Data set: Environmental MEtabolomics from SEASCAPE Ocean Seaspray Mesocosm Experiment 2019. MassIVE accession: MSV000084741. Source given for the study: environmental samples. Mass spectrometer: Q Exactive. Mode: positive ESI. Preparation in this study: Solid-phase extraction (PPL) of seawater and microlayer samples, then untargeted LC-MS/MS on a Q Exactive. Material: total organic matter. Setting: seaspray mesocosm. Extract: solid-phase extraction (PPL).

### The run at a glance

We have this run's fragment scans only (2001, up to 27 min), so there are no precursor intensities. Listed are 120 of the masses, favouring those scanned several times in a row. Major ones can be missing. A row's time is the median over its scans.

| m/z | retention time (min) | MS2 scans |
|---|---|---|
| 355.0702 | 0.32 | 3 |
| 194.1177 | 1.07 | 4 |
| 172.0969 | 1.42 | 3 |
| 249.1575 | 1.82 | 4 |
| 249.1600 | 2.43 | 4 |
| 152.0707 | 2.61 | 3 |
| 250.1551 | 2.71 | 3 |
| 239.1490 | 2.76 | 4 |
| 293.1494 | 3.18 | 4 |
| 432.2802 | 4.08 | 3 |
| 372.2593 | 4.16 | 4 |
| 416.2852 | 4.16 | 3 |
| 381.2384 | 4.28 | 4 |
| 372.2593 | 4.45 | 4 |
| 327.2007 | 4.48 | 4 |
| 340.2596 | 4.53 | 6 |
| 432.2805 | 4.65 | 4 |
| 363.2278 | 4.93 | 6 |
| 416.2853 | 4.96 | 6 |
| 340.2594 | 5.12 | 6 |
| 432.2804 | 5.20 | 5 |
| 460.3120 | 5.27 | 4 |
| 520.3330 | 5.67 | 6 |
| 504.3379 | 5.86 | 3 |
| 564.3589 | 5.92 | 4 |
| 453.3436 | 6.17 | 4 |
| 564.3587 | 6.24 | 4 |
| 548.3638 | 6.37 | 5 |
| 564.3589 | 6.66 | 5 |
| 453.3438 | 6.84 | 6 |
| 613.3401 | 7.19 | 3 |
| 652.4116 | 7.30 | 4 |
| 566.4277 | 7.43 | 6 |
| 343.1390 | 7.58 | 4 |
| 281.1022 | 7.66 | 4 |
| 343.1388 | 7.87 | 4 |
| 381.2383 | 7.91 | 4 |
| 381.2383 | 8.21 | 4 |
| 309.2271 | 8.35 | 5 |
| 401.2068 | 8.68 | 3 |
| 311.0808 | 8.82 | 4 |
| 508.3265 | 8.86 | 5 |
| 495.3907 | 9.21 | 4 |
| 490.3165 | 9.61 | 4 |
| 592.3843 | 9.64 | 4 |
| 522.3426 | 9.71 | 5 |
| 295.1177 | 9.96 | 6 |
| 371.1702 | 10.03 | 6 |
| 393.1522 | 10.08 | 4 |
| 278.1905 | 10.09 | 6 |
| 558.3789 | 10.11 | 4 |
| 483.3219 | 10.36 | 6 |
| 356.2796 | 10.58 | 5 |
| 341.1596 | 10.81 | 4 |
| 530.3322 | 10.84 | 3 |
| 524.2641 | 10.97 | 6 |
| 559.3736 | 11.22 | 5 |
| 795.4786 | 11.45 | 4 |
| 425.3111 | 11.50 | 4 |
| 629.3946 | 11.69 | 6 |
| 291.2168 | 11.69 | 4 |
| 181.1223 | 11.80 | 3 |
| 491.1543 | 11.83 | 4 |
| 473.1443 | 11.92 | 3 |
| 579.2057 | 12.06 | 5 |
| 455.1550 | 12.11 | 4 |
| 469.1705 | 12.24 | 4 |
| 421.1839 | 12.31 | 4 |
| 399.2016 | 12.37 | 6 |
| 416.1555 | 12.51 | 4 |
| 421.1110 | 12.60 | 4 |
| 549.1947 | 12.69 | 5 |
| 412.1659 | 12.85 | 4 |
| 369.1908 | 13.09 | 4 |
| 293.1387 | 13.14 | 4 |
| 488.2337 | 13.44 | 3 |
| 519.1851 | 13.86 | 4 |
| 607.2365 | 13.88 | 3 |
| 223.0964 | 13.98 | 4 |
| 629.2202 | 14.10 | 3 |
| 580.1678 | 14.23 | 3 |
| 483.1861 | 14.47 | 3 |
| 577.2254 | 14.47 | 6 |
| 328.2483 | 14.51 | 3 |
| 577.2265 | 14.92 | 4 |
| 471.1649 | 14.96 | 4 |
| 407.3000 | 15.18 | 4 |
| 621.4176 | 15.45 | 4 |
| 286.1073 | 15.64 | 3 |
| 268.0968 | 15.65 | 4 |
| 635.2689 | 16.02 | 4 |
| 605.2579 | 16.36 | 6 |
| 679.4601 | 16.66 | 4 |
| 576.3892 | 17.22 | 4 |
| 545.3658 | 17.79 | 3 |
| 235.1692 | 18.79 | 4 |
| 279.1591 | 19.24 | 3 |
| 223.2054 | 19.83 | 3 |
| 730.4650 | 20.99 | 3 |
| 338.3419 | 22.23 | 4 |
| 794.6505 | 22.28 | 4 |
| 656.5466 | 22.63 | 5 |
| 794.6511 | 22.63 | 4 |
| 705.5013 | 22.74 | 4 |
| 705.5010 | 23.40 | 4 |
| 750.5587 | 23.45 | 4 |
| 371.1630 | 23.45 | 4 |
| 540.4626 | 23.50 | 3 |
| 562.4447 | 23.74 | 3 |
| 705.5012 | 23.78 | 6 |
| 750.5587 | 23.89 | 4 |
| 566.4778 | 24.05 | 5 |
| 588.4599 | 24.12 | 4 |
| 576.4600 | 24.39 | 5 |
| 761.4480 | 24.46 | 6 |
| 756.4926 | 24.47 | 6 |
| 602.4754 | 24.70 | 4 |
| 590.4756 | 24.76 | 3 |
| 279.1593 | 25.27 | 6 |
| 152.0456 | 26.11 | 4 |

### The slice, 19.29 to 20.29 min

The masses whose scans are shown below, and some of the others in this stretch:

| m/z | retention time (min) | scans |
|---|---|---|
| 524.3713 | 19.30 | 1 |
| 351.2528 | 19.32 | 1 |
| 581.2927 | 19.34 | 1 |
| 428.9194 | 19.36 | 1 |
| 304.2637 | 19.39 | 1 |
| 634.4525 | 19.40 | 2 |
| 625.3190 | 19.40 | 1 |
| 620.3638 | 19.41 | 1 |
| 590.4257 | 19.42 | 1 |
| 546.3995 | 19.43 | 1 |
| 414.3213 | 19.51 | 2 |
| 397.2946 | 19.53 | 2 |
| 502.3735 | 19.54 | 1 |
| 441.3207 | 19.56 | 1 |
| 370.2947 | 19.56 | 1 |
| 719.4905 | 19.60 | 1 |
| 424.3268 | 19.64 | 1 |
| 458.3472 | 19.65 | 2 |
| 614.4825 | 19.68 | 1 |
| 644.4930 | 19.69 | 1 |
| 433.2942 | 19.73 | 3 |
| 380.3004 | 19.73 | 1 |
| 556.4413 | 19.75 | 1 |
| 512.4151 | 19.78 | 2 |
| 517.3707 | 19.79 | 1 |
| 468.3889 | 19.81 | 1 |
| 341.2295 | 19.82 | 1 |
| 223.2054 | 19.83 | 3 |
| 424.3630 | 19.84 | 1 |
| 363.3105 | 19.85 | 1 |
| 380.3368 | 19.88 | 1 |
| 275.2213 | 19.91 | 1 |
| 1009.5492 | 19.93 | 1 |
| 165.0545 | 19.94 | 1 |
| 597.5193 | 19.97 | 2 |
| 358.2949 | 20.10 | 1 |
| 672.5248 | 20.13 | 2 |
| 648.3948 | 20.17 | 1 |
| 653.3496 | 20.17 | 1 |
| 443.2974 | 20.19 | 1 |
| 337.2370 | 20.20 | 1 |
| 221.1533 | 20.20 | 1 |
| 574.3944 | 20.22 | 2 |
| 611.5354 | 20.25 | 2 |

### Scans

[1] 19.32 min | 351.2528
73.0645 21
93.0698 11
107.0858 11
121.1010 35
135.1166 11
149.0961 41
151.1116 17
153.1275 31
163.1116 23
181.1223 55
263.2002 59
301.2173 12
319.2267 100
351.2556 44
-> Ion formula C21H35O4+; adduct and structure open. Confidence 1.00.
Peak assignments:
m/z 73.0645 C4H9O+
m/z 93.0698 C7H9+
m/z 107.0858 C8H11+
m/z 121.1010 C9H13+
m/z 135.1166 C10H15+
m/z 149.0961 C10H13O+
m/z 151.1116 C10H15O+
m/z 153.1275 C10H17O+
m/z 163.1116 C11H15O+
m/z 181.1223 C11H17O2+
m/z 263.2002 C17H27O2+ (loss of C4H8O2)
m/z 319.2267 C20H31O3+ (loss of CH4O)
m/z 351.2556 C21H35O4+ (precursor)

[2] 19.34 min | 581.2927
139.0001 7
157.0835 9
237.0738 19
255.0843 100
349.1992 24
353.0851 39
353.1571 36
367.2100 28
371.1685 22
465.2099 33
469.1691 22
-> Ion C28H46NaO11+, likely [M+Na]+ of C28H46O11; structure open. Confidence 0.97.
Peak assignments:
m/z 139.0001 C4H4NaO4+
m/z 157.0835 C6H14NaO3+
m/z 237.0738 C10H14NaO5+
m/z 255.0843 C10H16NaO6+
m/z 349.1992 C18H30NaO5+
m/z 353.0851 C14H18NaO9+
m/z 353.1571 C16H26NaO7+
m/z 367.2100 C18H32NaO6+
m/z 371.1685 C16H28NaO8+
m/z 465.2099 C22H34NaO9+
m/z 469.1691 C20H30NaO11+

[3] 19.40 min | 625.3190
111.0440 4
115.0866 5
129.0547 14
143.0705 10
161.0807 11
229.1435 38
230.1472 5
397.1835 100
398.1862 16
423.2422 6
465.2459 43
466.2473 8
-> Ion C30H50NaO12+, likely [M+Na]+ of C30H50O12; structure open. Confidence 0.97.
Peak assignments:
m/z 111.0440 C6H7O2+
m/z 129.0547 C6H9O3+
m/z 143.0705 C7H11O3+
m/z 161.0807 C7H13O4+
m/z 229.1435 C12H21O4+
m/z 397.1835 C18H30NaO8+
m/z 465.2459 C23H38NaO8+

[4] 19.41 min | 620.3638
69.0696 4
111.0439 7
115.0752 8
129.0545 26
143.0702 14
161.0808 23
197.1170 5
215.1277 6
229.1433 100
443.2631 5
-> Comes out with scan 3, and together they fit one molecule, C30H50O12, as [M+Na]+ there and [M+NH4]+ here. That would make the ion C30H54NO12+.
Peak assignments:
m/z 69.0696 C5H9+
m/z 111.0439 C6H7O2+
m/z 115.0752 C6H11O2+
m/z 129.0545 C6H9O3+
m/z 143.0702 C7H11O3+
m/z 161.0808 C7H13O4+
m/z 197.1170 C11H17O3+
m/z 215.1277 C11H19O4+
m/z 229.1433 C12H21O4+
m/z 443.2631 C23H39O8+

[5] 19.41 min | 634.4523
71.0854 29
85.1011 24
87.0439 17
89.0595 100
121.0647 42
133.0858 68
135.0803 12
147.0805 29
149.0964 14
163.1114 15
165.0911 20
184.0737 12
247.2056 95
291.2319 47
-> Nonoxynol-9, C33H60O10, [M+NH4]+, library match (level 2). SMILES CCCCCCCCCc1ccc(OCCOCCOCCOCCOCCOCCOCCOCCOCCO)cc1.
Peak assignments:
m/z 71.0854 C5H11+ from *CCCCC
m/z 85.1011 C6H13+ from *CCCCCC
m/z 87.0439 C4H7O2+
m/z 89.0595 C4H9O2+ from *CCOCCO
m/z 121.0647 C8H9O+
m/z 133.0858 C6H13O3+ from *CCOCCOCCO
m/z 135.0803 C9H11O+
m/z 147.0805 C10H11O+
m/z 149.0964 C10H13O+
m/z 163.1114 C11H15O+
m/z 165.0911 C10H13O2+
m/z 247.2056 C17H27O+ from *CCOc1ccc(CCCCCCCCC)cc1
m/z 291.2319 C19H31O2+ from *CCOCCOc1ccc(CCCCCCCCC)cc1

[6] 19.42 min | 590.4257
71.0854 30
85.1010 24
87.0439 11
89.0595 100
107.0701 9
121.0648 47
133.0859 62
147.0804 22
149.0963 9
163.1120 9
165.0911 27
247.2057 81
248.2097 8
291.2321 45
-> Tentatively CCCCCCCCCc1ccc(OCCOCCOCCOCCOCCOCCOCCOCCO)cc1 or a related isomer (C31H56O9, [M+NH4]+). Confidence 0.52. Likely class: Phenol ethers.
Structure candidates for C31H56O9 [M+NH4]+, most likely first:
CCCCCCCCCc1ccc(OCCOCCOCCOCCOCCOCCOCCOCCO)cc1, p=30%
CCCCCCC(C)(C)c1ccc(OCCOCCOCCOCCOCCOCCOCCOCCO)cc1, p=20%
something else, p=50%
Peak assignments:
m/z 71.0854 C5H11+
m/z 85.1010 C6H13+
m/z 87.0439 C4H7O2+
m/z 107.0701 C4H11O3+
m/z 121.0648 C8H9O+
m/z 147.0804 C10H11O+
m/z 149.0963 C10H13O+
m/z 163.1120 C11H15O+
m/z 165.0911 C10H13O2+
m/z 247.2057 C17H27O+
m/z 291.2321 C19H31O2+

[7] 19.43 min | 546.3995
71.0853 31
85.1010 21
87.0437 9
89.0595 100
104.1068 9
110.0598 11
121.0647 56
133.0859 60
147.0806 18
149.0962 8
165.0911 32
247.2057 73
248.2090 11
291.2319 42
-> Tentatively CCCCCCCCCc1ccc(OCCOCCOCCOCCOCCOCCOCCO)cc1 or a related isomer (C29H52O8, [M+NH4]+). Confidence 0.52. Likely class: Benzene and substituted derivatives.
Structure candidates for C29H52O8 [M+NH4]+, most likely first:
CCCCCCCCCc1ccc(OCCOCCOCCOCCOCCOCCOCCO)cc1, p=21%
CCCCCCC(C)(C)c1ccc(OCCOCCOCCOCCOCCOCCOCCO)cc1, p=18%
something else, p=61%
Peak assignments:
m/z 71.0853 C5H11+
m/z 85.1010 C6H13+
m/z 87.0437 C4H7O2+
m/z 121.0647 C8H9O+
m/z 147.0806 C10H11O+
m/z 149.0962 C10H13O+
m/z 165.0911 C10H13O2+
m/z 247.2057 C17H27O+
m/z 291.2319 C19H31O2+

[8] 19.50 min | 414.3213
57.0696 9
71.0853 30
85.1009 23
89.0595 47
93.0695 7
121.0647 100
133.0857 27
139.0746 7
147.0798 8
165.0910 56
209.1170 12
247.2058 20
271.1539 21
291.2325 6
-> Tentatively nonoxynol 4, CCCCCCCCCc1ccc(OCCOCCOCCOCCO)cc1 or a related isomer (C23H40O5, [M+NH4]+). Confidence 0.51.
Peak assignments:
m/z 57.0696 C4H9+
m/z 71.0853 C5H11+
m/z 85.1009 C6H13+
m/z 93.0695 C7H9+
m/z 121.0647 C8H9O+
m/z 139.0746 C8H11O2+
m/z 147.0798 C10H11O+
m/z 165.0910 C10H13O2+
m/z 209.1170 C12H17O3+
m/z 271.1539 C14H23O5+

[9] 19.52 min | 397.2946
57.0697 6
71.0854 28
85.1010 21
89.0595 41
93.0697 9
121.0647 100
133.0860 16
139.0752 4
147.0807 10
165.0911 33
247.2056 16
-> Comes out with scan 8, and together they fit one molecule, C23H40O5, as [M+NH4]+ there and [M+H]+ here. So this ion is probably C23H41O5+.
Structure candidates for C23H40O5 [M+H]+, most likely first:
CCCCCCC(C)(C)c1ccc(OCCOCCOCCOCCO)cc1, p=17%
nonoxynol 4, CCCCCCCCCc1ccc(OCCOCCOCCOCCO)cc1, p=15%
something else, p=68%
Peak assignments:
m/z 57.0697 C4H9+
m/z 71.0854 C5H11+
m/z 85.1010 C6H13+
m/z 93.0697 C7H9+
m/z 121.0647 C8H9O+
m/z 139.0752 C8H11O2+
m/z 147.0807 C10H11O+
m/z 165.0911 C10H13O2+
m/z 247.2056 C17H27O+

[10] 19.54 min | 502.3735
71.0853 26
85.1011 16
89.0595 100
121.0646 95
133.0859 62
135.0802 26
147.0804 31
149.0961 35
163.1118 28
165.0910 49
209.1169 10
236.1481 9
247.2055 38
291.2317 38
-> Ion C27H52NO7+, likely [M+NH4]+ of C27H48O7; structure open. Confidence 0.96. Likely class: Benzene and substituted derivatives.
Structure candidates for C27H48O7 [M+NH4]+, most likely first:
CCCCCCC(C)(C)c1ccc(OCCOCCOCCOCCOCCOCCO)cc1, p=21%
CCCCCCCCCc1ccc(OCCOCCOCCOCCOCCOCCO)cc1, p=14%
something else, p=65%
Peak assignments:
m/z 71.0853 C5H11+
m/z 85.1011 C6H13+
m/z 121.0646 C8H9O+
m/z 135.0802 C9H11O+
m/z 147.0804 C10H11O+
m/z 149.0961 C10H13O+
m/z 163.1118 C11H15O+
m/z 165.0910 C10H13O2+
m/z 209.1169 C12H17O3+
m/z 247.2055 C17H27O+

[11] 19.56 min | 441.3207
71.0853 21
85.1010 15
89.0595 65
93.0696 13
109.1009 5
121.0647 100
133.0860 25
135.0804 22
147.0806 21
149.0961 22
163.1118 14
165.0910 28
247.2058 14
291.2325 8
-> Tentatively CCCCCCCCCc1ccc(OCCOCCOCCOCCOCCO)cc1 or a related isomer (C25H44O6, [M+H]+). Confidence 0.52.
Structure candidates for C25H44O6 [M+H]+, most likely first:
CCCCCCCCCc1ccc(OCCOCCOCCOCCOCCO)cc1, p=28%
CCCCCCC(C)(C)c1ccc(OCCOCCOCCOCCOCCO)cc1, p=14%
something else, p=58%
Peak assignments:
m/z 71.0853 C5H11+
m/z 85.1010 C6H13+
m/z 93.0696 C7H9+
m/z 109.1009 C8H13+
m/z 121.0647 C8H9O+
m/z 135.0804 C9H11O+
m/z 147.0806 C10H11O+
m/z 149.0961 C10H13O+
m/z 163.1118 C11H15O+
m/z 165.0910 C10H13O2+
m/z 247.2058 C17H27O+
m/z 291.2325 C19H31O2+

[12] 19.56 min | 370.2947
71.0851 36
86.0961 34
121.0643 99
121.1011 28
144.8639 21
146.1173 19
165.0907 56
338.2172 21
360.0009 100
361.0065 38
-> Ion formula C21H40NO4+; adduct and structure open. A better scan would help confirm this. Confidence 0.96.
Peak assignments:
m/z 71.0851 C5H11+
m/z 86.0961 C5H12N+
m/z 121.0643 C8H9O+
m/z 121.1011 C9H13+
m/z 146.1173 C7H16NO2+
m/z 165.0907 C10H13O2+

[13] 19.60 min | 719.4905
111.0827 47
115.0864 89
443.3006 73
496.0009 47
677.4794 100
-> Tentative composition C36H72NaO12+. This ion alone may not settle the call.

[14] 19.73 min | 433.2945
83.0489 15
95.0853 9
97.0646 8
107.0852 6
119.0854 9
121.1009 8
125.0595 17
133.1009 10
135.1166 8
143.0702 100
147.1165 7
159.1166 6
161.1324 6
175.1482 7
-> Ion formula C26H41O5+; adduct and structure open. Confidence 1.00.
Peak assignments:
m/z 83.0489 C5H7O+
m/z 95.0853 C7H11+
m/z 97.0646 C6H9O+
m/z 107.0852 C8H11+
m/z 119.0854 C9H11+
m/z 121.1009 C9H13+
m/z 125.0595 C7H9O2+
m/z 133.1009 C10H13+
m/z 135.1166 C10H15+
m/z 143.0702 C7H11O3+
m/z 147.1165 C11H15+
m/z 159.1166 C12H15+
m/z 161.1324 C12H17+
m/z 175.1482 C13H19+

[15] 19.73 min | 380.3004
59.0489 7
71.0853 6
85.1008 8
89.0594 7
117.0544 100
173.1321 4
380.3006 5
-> Ion C19H42NO6+, likely [M+NH4]+ of C19H38O6; structure open. Confidence 0.96.
Structure candidates for C19H38O6 [M+NH4]+, most likely first:
methyl 2-[2-[2-(2-decoxyethoxy)ethoxy]ethoxy]acetate, CCCCCCCCCCOCCOCCOCCOCC(=O)OC, p=51%
something else, p=49%
Peak assignments:
m/z 59.0489 C3H7O+
m/z 71.0853 C5H11+
m/z 85.1008 C6H13+
m/z 89.0594 C4H9O2+
m/z 117.0544 C5H9O3+
m/z 173.1321 C13H17+
m/z 380.3006 C19H42NO6+ (precursor)

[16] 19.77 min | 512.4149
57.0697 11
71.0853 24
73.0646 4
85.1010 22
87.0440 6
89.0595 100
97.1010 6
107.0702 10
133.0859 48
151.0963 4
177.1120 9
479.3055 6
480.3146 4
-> Ion C26H58NO8+, likely [M+NH4]+ of C26H54O8; structure open. Confidence 0.96. Likely class: Organooxygen compounds.
Structure candidates for C26H54O8 [M+NH4]+, most likely first:
Dodecylheptaglycol, CCCCCCCCCCCCOCCOCCOCCOCCOCCOCCOCCO, p=53%
something else, p=47%
Peak assignments:
m/z 57.0697 C4H9+
m/z 71.0853 C5H11+
m/z 73.0646 C4H9O+
m/z 85.1010 C6H13+
m/z 87.0440 C4H7O2+
m/z 89.0595 C4H9O2+
m/z 97.1010 C7H13+
m/z 107.0702 C4H11O3+
m/z 133.0859 C6H13O3+
m/z 151.0963 C6H15O4+
m/z 177.1120 C8H17O4+

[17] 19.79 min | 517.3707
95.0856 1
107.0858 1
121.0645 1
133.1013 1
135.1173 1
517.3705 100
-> Elutes with scan 16, and the two masses fit one molecule, C26H54O8, as [M+NH4]+ there and [M+Na]+ here. So this ion is probably C26H54NaO8+.
Peak assignments:
m/z 95.0856 C7H11+
m/z 107.0858 C8H11+
m/z 121.0645 C8H9O+
m/z 133.1013 C10H13+
m/z 135.1173 C10H15+
m/z 517.3705 C26H54NaO8+ (precursor)

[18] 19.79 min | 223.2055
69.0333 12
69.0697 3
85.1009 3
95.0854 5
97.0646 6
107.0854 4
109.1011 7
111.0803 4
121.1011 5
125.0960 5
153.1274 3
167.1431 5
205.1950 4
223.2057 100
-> Ion C15H27O+, likely [M+H]+ of C15H26O; structure open. Confidence 0.72.
Peak assignments:
m/z 69.0333 C4H5O+
m/z 69.0697 C5H9+
m/z 85.1009 C6H13+
m/z 95.0854 C7H11+
m/z 97.0646 C6H9O+
m/z 107.0854 C8H11+
m/z 109.1011 C8H13+
m/z 111.0803 C7H11O+
m/z 121.1011 C9H13+
m/z 125.0960 C8H13O+ (loss of C7H14)
m/z 153.1274 C10H17O+ (loss of C5H10)
m/z 167.1431 C11H19O+ (loss of C4H8)
m/z 205.1950 C15H25+ (loss of H2O)
m/z 223.2057 C15H27O+ (precursor)

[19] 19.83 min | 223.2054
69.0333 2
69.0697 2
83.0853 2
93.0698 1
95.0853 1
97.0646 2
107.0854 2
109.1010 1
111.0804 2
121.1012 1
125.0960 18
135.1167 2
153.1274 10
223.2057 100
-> Ion formula C15H27O+; adduct and structure open. Confidence 1.00.
Peak assignments:
m/z 69.0333 C4H5O+
m/z 69.0697 C5H9+
m/z 83.0853 C6H11+
m/z 93.0698 C7H9+
m/z 95.0853 C7H11+
m/z 97.0646 C6H9O+
m/z 107.0854 C8H11+
m/z 109.1010 C8H13+
m/z 111.0804 C7H11O+
m/z 121.1012 C9H13+
m/z 125.0960 C8H13O+ (loss of C7H14)
m/z 135.1167 C10H15+ (loss of C5H12O)
m/z 153.1274 C10H17O+ (loss of C5H10)
m/z 223.2057 C15H27O+ (precursor)

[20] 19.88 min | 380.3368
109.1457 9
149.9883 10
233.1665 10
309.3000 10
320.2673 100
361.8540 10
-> Tentative composition C20H46NO5+. This ion alone may not settle the call.

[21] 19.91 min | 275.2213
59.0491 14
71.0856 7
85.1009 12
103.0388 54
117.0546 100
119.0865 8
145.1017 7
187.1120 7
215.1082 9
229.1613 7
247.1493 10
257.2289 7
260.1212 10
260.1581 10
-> By mass alone: 117.0546 C5H9O3+, 103.0388 C4H7O3+, 85.1009 C6H13+, 71.0856 C5H11+, 59.0491 C3H7O+. Candidate ion formulas, none certain: C15H31O4+, score 0.33.

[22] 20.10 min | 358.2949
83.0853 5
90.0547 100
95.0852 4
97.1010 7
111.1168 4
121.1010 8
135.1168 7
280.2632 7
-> Ion formula C20H40NO4+; adduct and structure open. Confidence 1.00. Likely class: Carboxylic acids and derivatives.
Peak assignments:
m/z 83.0853 C6H11+
m/z 90.0547 C3H8NO2+
m/z 95.0852 C7H11+
m/z 97.1010 C7H13+
m/z 111.1168 C8H15+
m/z 121.1010 C9H13+
m/z 135.1168 C10H15+
m/z 280.2632 C18H34NO+ (loss of C2H6O3)

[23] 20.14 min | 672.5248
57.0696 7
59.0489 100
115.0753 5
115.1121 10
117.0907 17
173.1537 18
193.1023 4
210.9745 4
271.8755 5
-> Ion C34H74NO11+, likely [M+NH4]+ of C34H70O11; structure open. Confidence 0.94.
Structure candidates for C34H70O11 [M+NH4]+, most likely first:
CCCCOC(C)COC(C)COC(C)COC(C)COC(C)COC(C)COC(C)COC(C)COC(C)COC(C)CO, p=20%
CCCCOCC(C)OCC(C)OCC(C)OCC(C)OCC(C)OCC(C)OCC(C)OCC(C)OCC(C)OCC(C)O (in silico), p=18%
something else, p=62%
Peak assignments:
m/z 57.0696 C4H9+
m/z 59.0489 C3H7O+
m/z 115.0753 C6H11O2+
m/z 115.1121 C7H15O+
m/z 117.0907 C6H13O2+
m/z 173.1537 C10H21O2+

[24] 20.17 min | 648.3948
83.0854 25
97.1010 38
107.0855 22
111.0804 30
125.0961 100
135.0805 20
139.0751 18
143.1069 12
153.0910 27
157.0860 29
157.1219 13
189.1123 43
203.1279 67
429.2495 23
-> Ion C32H58NO12+, likely [M+NH4]+ of C32H54O12; structure open. Confidence 0.97.
Peak assignments:
m/z 83.0854 C6H11+
m/z 97.1010 C7H13+
m/z 107.0855 C8H11+
m/z 111.0804 C7H11O+
m/z 125.0961 C8H13O+
m/z 135.0805 C9H11O+
m/z 139.0751 C8H11O2+
m/z 143.1069 C8H15O2+
m/z 153.0910 C9H13O2+
m/z 157.0860 C8H13O3+
m/z 157.1219 C9H17O2+
m/z 189.1123 C9H17O4+
m/z 203.1279 C10H19O4+
m/z 429.2495 C22H37O8+

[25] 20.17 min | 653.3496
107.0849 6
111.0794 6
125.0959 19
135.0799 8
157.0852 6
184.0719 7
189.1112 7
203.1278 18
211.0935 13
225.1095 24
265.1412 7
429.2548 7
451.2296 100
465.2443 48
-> Appears at about the same time as scan 24, and together they fit one molecule, C32H54O12, as [M+NH4]+ there and [M+Na]+ here. So this ion is probably C32H54NaO12+.
Peak assignments:
m/z 107.0849 C8H11+
m/z 111.0794 C7H11O+
m/z 125.0959 C8H13O+
m/z 135.0799 C9H11O+
m/z 157.0852 C8H13O3+
m/z 189.1112 C9H17O4+
m/z 203.1278 C10H19O4+
m/z 211.0935 C9H16NaO4+
m/z 225.1095 C10H18NaO4+
m/z 265.1412 C13H22NaO4+
m/z 451.2296 C22H36NaO8+
m/z 465.2443 C23H38NaO8+

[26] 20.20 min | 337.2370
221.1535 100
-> Ion C20H33O4+, likely [M+H]+ of C20H32O4; structure open. Confidence 0.92.
Peak assignments:
m/z 221.1535 C14H21O2+

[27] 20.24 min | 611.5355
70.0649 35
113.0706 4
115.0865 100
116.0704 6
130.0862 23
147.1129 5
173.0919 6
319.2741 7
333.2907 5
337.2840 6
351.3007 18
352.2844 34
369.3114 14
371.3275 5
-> Tentatively 5-amino-2-(7-octadecanoyloxytridecanoylamino)pentanoic acid, CCCCCCCCCCCCCCCCCC(=O)OC(CCCCCC)CCCCCC(=O)NC(CCCN)C(=O)O or a related isomer (C36H70N2O5, [M+H]+). Confidence 0.52.
Peak assignments:
m/z 70.0649 C4H8N+
m/z 113.0706 C5H9N2O+
m/z 115.0865 C5H11N2O+
m/z 116.0704 C5H10NO2+
m/z 130.0862 C6H12NO2+
m/z 147.1129 C6H15N2O2+
m/z 173.0919 C7H13N2O3+
m/z 319.2741 C20H35N2O+
m/z 333.2907 C21H37N2O+
m/z 337.2840 C20H37N2O2+
m/z 351.3007 C21H39N2O2+
m/z 352.2844 C21H38NO3+
m/z 369.3114 C21H41N2O3+
m/z 371.3275 C21H43N2O3+

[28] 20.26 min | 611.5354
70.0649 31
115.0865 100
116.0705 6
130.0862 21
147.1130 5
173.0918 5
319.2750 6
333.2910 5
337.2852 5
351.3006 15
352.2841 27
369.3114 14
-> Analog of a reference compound (CCCCCCCCCCCCCCC(=O)OC(CCCCCCC)CCCCCCC(=O)NC(CCCN)C(=O)O); mass difference +14.0157, +CH2. Ion C36H71N2O5+, neutral C36H70N2O5. The link is tentative.
Peak assignments:
m/z 70.0649 C4H8N+
m/z 115.0865 C5H11N2O+
m/z 116.0705 C5H10NO2+
m/z 130.0862 C6H12NO2+
m/z 147.1130 C6H15N2O2+
m/z 173.0918 C7H13N2O3+
m/z 319.2750 C20H35N2O+
m/z 333.2910 C21H37N2O+
m/z 337.2852 C20H37N2O2+
m/z 351.3006 C21H39N2O2+
m/z 352.2841 C21H38NO3+
m/z 369.3114 C21H41N2O3+

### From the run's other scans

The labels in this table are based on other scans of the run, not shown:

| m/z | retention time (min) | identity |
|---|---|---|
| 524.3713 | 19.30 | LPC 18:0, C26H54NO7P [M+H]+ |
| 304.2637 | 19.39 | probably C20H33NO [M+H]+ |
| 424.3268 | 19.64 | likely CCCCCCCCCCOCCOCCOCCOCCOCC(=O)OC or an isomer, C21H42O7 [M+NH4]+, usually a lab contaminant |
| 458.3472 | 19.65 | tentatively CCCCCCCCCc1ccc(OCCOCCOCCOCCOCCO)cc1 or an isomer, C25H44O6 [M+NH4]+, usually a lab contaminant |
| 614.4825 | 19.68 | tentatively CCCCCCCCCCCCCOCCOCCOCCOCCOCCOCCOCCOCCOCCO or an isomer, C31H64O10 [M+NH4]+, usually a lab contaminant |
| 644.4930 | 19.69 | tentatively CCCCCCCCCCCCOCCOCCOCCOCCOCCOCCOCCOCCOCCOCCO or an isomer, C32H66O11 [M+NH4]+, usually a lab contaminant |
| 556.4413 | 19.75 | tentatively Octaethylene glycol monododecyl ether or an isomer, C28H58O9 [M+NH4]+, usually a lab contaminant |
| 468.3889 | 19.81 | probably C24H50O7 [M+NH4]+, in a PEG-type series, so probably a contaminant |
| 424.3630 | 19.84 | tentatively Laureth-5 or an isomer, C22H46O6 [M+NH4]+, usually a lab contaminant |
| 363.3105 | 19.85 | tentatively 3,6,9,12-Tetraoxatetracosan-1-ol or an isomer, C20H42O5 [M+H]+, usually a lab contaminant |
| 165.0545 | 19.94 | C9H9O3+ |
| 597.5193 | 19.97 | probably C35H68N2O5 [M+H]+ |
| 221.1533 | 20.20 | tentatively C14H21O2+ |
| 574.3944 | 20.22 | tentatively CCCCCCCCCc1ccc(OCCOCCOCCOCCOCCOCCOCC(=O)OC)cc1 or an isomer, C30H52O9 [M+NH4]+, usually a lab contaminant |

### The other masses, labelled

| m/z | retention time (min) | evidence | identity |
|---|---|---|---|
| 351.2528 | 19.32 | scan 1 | C21H35O4+ |
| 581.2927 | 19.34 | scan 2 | probably C28H46O11 [M+Na]+ |
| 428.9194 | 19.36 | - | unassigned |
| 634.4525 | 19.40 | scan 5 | putatively Nonoxynol-9, C33H60O10 [M+NH4]+, usually a lab contaminant |
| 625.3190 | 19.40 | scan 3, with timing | probably [M+Na]+ of the molecule that gives 620.3638 (C30H50O12) |
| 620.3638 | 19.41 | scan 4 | probably C30H50O12 [M+NH4]+ |
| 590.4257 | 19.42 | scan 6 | tentatively CCCCCCCCCc1ccc(OCCOCCOCCOCCOCCOCCOCCOCCO)cc1 or an isomer, C31H56O9 [M+NH4]+, usually a lab contaminant |
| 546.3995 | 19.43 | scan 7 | tentatively CCCCCCCCCc1ccc(OCCOCCOCCOCCOCCOCCOCCO)cc1 or an isomer, C29H52O8 [M+NH4]+, usually a lab contaminant |
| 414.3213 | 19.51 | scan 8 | tentatively nonoxynol 4 or an isomer, C23H40O5 [M+NH4]+, usually a lab contaminant |
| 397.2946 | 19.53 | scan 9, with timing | probably [M+H]+ of the molecule that gives 414.3213 (tentatively nonoxynol 4 or an isomer), usually a lab contaminant |
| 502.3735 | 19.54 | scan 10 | probably C27H48O7 [M+NH4]+, in a PEG-type series, so probably a contaminant |
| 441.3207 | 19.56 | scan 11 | tentatively CCCCCCCCCc1ccc(OCCOCCOCCOCCOCCO)cc1 or an isomer, C25H44O6 [M+H]+, usually a lab contaminant |
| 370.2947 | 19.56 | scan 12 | probably C21H40NO4+, in a PEG-type series, so probably a contaminant |
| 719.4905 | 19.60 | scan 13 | tentatively C36H72NaO12+ |
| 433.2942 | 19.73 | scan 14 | C26H41O5+ |
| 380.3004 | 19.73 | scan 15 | probably C19H38O6 [M+NH4]+ |
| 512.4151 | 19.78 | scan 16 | probably C26H54O8 [M+NH4]+, in a PEG-type series, so probably a contaminant |
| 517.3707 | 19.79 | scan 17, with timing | probably [M+Na]+ of the molecule that gives 512.4151 (C26H54O8), in a PEG-type series, so probably a contaminant |
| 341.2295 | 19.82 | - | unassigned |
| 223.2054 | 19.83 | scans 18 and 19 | probably C15H26O [M+H]+ |
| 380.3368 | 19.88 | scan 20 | tentatively C20H46NO5+, in a PEG-type series, so probably a contaminant |
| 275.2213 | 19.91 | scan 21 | unassigned |
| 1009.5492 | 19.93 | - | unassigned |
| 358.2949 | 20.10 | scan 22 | C20H40NO4+ |
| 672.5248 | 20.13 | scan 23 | probably C34H70O11 [M+NH4]+ |
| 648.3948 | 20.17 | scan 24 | probably C32H54O12 [M+NH4]+ |
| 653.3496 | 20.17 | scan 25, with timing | probably [M+Na]+ of the molecule that gives 648.3948 (C32H54O12) |
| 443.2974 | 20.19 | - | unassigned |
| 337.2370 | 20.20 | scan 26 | probably C20H32O4 [M+H]+ |
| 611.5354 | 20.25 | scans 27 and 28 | tentatively 5-amino-2-(7-octadecanoyloxytridecanoylamino)pentanoic acid or an isomer, C36H70N2O5 [M+H]+ |

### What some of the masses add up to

- At 19.41 min, 2 masses probably come from one molecule, C30H50O12: 620.3638 [M+NH4]+ and 625.3190 [M+Na]+.
- At 19.51 min, 2 masses probably come from one molecule, tentatively nonoxynol 4 or an isomer (C23H40O5), usually a lab contaminant: 414.3213 [M+NH4]+ and 397.2946 [M+H]+.
- At 19.78 min, 2 masses probably come from one molecule, C26H54O8, in a PEG-type series, so probably a contaminant: 512.4151 [M+NH4]+ and 517.3707 [M+Na]+.
- At 20.17 min, 2 masses probably come from one molecule, C32H54O12: 648.3948 [M+NH4]+ and 653.3496 [M+Na]+.